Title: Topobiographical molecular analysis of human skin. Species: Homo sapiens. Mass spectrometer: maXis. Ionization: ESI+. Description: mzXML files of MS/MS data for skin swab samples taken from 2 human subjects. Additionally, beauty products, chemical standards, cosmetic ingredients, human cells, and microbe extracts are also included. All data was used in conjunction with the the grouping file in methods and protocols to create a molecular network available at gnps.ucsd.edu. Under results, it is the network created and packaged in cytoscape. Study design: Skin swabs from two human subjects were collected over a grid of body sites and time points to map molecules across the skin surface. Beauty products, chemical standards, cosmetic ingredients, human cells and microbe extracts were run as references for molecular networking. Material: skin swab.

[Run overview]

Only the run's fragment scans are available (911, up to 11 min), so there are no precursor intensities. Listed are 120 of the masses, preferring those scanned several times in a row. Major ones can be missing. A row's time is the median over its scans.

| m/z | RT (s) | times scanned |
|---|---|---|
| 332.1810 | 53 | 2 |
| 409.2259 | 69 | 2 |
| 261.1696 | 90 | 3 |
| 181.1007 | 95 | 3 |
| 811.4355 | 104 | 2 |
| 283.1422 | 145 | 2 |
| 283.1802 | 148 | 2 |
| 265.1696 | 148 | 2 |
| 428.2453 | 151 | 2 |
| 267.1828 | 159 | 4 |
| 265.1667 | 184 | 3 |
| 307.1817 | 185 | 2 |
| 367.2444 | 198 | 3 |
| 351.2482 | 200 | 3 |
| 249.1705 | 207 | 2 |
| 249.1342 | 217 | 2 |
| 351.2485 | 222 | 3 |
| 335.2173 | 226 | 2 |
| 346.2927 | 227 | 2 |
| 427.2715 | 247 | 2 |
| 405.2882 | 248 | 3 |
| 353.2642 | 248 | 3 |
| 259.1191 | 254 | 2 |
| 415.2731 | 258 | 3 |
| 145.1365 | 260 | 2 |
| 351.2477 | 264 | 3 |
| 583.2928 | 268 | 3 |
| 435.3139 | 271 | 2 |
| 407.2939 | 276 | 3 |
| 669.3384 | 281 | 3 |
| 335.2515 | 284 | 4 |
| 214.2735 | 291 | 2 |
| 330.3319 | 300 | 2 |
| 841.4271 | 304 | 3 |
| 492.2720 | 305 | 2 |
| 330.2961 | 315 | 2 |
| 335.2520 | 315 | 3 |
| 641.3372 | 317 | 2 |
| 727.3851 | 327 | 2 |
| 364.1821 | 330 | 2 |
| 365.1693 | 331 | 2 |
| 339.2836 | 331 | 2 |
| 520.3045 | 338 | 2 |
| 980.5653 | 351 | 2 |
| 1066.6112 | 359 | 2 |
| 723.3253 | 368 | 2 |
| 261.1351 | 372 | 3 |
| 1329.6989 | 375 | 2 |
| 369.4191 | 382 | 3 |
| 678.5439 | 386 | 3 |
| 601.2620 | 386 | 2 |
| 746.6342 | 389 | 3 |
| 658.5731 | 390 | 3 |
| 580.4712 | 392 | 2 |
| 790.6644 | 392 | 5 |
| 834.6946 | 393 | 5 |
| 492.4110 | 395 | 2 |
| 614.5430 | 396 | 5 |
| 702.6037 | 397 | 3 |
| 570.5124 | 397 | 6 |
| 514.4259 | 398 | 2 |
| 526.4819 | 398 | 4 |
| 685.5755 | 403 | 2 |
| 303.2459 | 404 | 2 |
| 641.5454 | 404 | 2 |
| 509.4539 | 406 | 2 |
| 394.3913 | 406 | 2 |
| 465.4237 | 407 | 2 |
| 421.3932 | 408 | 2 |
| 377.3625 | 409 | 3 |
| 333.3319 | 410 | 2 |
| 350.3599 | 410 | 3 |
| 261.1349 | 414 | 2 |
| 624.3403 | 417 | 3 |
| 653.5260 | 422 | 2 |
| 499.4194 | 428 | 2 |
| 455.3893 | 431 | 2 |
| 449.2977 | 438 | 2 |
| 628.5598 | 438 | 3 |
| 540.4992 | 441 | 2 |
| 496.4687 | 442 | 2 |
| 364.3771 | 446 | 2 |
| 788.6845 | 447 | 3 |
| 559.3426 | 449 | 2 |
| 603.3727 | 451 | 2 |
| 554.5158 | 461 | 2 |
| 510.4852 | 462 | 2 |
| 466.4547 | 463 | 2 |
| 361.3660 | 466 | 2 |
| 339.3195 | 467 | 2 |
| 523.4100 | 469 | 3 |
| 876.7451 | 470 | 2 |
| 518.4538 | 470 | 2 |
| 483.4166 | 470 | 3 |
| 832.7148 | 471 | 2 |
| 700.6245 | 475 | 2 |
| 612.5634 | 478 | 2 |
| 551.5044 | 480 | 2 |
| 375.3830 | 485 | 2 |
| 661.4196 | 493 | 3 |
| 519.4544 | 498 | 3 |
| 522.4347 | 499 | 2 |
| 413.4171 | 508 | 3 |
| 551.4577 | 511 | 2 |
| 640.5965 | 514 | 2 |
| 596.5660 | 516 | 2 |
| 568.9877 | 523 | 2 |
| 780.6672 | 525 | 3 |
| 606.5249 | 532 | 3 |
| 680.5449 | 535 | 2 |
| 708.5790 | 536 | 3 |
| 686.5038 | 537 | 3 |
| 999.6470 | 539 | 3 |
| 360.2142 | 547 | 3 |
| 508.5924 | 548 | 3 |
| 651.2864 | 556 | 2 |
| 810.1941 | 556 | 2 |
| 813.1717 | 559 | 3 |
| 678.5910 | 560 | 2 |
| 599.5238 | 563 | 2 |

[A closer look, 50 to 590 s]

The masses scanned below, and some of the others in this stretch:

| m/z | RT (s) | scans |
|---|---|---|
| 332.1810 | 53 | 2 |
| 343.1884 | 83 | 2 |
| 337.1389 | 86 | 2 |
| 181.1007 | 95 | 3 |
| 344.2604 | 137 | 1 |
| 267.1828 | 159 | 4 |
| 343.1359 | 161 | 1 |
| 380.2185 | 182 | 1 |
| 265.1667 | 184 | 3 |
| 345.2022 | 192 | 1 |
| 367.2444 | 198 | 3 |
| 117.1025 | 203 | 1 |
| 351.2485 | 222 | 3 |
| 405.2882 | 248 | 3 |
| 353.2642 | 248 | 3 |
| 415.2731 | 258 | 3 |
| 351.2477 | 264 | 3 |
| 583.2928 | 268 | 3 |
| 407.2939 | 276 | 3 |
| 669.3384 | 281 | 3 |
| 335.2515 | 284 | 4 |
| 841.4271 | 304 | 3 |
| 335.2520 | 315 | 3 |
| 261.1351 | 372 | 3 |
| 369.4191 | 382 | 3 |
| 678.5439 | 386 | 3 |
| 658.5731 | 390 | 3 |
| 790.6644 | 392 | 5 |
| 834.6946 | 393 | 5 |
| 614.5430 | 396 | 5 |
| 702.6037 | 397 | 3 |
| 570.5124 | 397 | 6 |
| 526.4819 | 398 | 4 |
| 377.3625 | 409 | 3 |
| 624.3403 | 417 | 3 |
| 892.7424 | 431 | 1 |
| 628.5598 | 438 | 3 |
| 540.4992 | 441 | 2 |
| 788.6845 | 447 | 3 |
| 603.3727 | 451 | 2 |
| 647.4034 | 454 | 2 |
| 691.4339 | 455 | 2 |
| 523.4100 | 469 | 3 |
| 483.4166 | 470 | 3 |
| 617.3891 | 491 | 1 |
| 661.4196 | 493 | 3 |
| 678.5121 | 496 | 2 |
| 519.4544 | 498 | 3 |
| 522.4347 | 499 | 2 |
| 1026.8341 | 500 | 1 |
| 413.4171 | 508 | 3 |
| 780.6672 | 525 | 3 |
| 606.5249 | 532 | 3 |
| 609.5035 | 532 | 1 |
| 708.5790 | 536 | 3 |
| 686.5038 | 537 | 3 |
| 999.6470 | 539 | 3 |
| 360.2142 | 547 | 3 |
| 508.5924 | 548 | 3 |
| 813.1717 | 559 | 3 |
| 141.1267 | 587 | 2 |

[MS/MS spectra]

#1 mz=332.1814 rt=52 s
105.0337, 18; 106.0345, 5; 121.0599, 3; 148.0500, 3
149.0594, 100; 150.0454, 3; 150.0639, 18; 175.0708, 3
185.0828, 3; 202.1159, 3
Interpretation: Ion formula probably C19H26NO4+. A better scan would help confirm this.

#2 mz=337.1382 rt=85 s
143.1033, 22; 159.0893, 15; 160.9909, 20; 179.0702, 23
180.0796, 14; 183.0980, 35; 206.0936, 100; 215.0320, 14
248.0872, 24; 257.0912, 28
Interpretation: Ion formula probably C19H22NaO4+. This ion alone may not settle the call.

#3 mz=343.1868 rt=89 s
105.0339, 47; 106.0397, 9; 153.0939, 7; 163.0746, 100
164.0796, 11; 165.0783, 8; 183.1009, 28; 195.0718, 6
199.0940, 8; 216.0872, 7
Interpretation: Ion formula probably C21H27O4+. A better scan would help confirm this.

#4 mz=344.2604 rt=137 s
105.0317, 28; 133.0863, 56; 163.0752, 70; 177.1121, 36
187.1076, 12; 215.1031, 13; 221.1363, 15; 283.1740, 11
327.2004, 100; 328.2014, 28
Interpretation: Ion formula probably C22H34NO2+. A better scan would help confirm this.

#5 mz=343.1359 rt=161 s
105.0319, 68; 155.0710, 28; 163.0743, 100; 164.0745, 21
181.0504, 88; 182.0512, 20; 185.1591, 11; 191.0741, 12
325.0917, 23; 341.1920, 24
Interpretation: Ion formula probably C17H19N4O4+. A better scan would help confirm this.

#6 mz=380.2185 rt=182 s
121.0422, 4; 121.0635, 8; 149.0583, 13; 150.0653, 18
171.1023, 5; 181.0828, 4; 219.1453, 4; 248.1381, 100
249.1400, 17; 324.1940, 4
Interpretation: Ion formula probably C19H30N3O5+.

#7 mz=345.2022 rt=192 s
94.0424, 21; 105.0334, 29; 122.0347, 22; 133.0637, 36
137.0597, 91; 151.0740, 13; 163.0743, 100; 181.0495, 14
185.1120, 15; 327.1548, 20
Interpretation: Ion formula probably C21H29O4+. A better scan would help confirm this.

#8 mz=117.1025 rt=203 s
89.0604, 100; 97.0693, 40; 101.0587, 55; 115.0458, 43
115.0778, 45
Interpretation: Ion formula probably C5H13N2O+.

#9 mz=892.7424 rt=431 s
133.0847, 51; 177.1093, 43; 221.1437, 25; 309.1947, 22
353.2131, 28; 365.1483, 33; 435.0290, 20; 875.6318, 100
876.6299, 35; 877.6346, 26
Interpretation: Ion formula probably C57H98NO6+. A better scan would help confirm this.

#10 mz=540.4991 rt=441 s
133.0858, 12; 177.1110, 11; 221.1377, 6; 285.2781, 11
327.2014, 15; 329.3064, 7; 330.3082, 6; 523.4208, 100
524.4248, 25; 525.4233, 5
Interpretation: Ion formula probably C33H66NO4+. Much of the strong signal is not assigned to this ion.

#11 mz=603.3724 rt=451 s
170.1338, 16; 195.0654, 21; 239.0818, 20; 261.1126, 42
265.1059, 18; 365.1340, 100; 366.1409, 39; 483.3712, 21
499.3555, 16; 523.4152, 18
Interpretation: Precursor loses SO3 to 523.4152. Ion formula probably C28H59O11S+. This ion alone may not settle the call.

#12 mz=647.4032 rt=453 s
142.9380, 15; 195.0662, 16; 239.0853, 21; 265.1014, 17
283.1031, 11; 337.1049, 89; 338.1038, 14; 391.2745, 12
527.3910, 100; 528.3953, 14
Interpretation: Ion formula probably C30H63O12S+. This ion alone may not settle the call.

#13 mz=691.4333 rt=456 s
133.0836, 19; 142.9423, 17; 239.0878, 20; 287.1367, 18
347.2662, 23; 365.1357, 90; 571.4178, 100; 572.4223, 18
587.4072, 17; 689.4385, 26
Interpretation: Ion formula probably C32H67O13S+. This ion alone may not settle the call.

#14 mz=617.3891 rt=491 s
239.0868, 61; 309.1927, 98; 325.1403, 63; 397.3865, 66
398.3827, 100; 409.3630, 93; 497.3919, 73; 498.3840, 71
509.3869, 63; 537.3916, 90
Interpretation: Ion formula probably C29H61O11S+. This ion alone may not settle the call.

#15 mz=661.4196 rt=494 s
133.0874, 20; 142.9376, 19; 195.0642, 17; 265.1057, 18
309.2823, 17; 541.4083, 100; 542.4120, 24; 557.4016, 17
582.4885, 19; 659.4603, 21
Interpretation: Ion formula probably C31H65O12S+. This ion alone may not settle the call.

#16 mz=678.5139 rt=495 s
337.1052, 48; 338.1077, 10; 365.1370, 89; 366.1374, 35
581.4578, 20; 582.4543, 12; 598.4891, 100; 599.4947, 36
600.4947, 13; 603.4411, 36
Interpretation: Ion formula probably C36H72NO10+. This ion alone may not settle the call.

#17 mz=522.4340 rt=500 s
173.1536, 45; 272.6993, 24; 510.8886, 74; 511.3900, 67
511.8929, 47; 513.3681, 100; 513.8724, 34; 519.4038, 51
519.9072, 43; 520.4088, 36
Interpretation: Ion formula probably C28H60NO7+. A better scan would help confirm this.

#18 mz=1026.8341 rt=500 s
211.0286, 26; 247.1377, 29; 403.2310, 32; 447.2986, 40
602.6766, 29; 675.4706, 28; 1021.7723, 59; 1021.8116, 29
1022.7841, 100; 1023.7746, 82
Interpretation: Ion formula probably C56H116NO14+. This ion alone may not settle the call.

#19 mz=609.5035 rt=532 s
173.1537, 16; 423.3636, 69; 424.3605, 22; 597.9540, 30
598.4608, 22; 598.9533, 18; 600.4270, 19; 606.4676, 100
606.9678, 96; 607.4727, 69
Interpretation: Ion formula probably C32H69N2O8+. This ion alone may not settle the call.

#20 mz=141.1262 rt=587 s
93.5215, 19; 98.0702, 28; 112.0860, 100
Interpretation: Ion formula probably C9H17O+. A better scan would help confirm this.
Ranked candidates for C9H16O [M+H]+:
  3-nonen-2-one, CCCCCC=CC(C)=O: 0.21
  2-Nonenal, CCCCCCC=CC=O: 0.04
  none of these: 0.75

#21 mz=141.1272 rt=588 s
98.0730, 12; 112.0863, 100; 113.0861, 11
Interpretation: Ion formula probably C9H17O+.
Ranked candidates for C9H16O [M+H]+:
  3-nonen-2-one, CCCCCC=CC(C)=O: 0.10
  none of these: 0.90

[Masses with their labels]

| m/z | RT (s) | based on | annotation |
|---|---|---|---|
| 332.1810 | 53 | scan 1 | tentatively C19H26NO4+ |
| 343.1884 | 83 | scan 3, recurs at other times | tentatively C21H27O4+ (perhaps background, or a peak's tail) |
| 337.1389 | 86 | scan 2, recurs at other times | tentatively C19H22NaO4+ (perhaps background, or a peak's tail) |
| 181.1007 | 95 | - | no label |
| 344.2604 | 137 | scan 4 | tentatively C22H34NO2+ |
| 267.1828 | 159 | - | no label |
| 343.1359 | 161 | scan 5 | tentatively C17H19N4O4+ |
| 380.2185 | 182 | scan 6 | tentatively C19H30N3O5+ |
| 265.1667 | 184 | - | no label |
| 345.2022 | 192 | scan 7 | tentatively C21H29O4+ |
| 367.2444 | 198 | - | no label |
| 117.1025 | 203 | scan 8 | tentatively C5H13N2O+ |
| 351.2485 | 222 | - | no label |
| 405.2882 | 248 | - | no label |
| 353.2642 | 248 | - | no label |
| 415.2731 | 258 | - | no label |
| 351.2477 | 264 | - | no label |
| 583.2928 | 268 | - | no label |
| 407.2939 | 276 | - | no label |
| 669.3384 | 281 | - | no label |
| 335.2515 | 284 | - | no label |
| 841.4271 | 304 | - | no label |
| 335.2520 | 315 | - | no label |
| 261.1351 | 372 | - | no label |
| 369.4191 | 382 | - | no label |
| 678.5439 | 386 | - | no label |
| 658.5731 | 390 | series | probably a PEG-type polymer or detergent, one of a series 44.026 Da apart in neutral mass |
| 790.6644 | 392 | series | probably a PEG-type polymer or detergent, one of a series 44.026 Da apart in neutral mass |
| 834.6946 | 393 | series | probably a PEG-type polymer or detergent, one of a series 44.026 Da apart in neutral mass |
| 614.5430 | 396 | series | probably a PEG-type polymer or detergent, one of a series 44.026 Da apart in neutral mass |
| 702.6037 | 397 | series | probably a PEG-type polymer or detergent, one of a series 44.026 Da apart in neutral mass |
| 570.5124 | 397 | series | probably a PEG-type polymer or detergent, one of a series 44.026 Da apart in neutral mass |
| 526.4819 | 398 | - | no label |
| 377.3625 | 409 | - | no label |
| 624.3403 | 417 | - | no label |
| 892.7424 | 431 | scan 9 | tentatively C57H98NO6+ |
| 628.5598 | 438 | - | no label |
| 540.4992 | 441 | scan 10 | tentatively C33H66NO4+ (the spectrum may be mixed) |
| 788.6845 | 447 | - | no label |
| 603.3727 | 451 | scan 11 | tentatively C28H59O11S+, in a PEG-type series, so probably a contaminant |
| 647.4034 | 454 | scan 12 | tentatively C30H63O12S+, in a PEG-type series, so probably a contaminant |
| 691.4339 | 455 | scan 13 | tentatively C32H67O13S+, in a PEG-type series, so probably a contaminant |
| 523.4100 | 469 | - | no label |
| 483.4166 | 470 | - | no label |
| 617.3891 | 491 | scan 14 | tentatively C29H61O11S+, in a PEG-type series, so probably a contaminant |
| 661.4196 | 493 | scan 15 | tentatively C31H65O12S+, in a PEG-type series, so probably a contaminant |
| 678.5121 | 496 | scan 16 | tentatively C36H72NO10+ |
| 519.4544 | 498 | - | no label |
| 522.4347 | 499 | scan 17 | tentatively C28H60NO7+ |
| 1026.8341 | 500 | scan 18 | tentatively C56H116NO14+ |
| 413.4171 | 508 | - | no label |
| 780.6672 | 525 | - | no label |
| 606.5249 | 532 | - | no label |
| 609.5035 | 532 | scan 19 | tentatively C32H69N2O8+ |
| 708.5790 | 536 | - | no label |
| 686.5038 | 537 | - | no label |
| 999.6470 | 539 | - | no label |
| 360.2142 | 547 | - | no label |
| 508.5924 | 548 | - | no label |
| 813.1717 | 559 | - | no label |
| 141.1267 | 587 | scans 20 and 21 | tentatively C9H17O+ |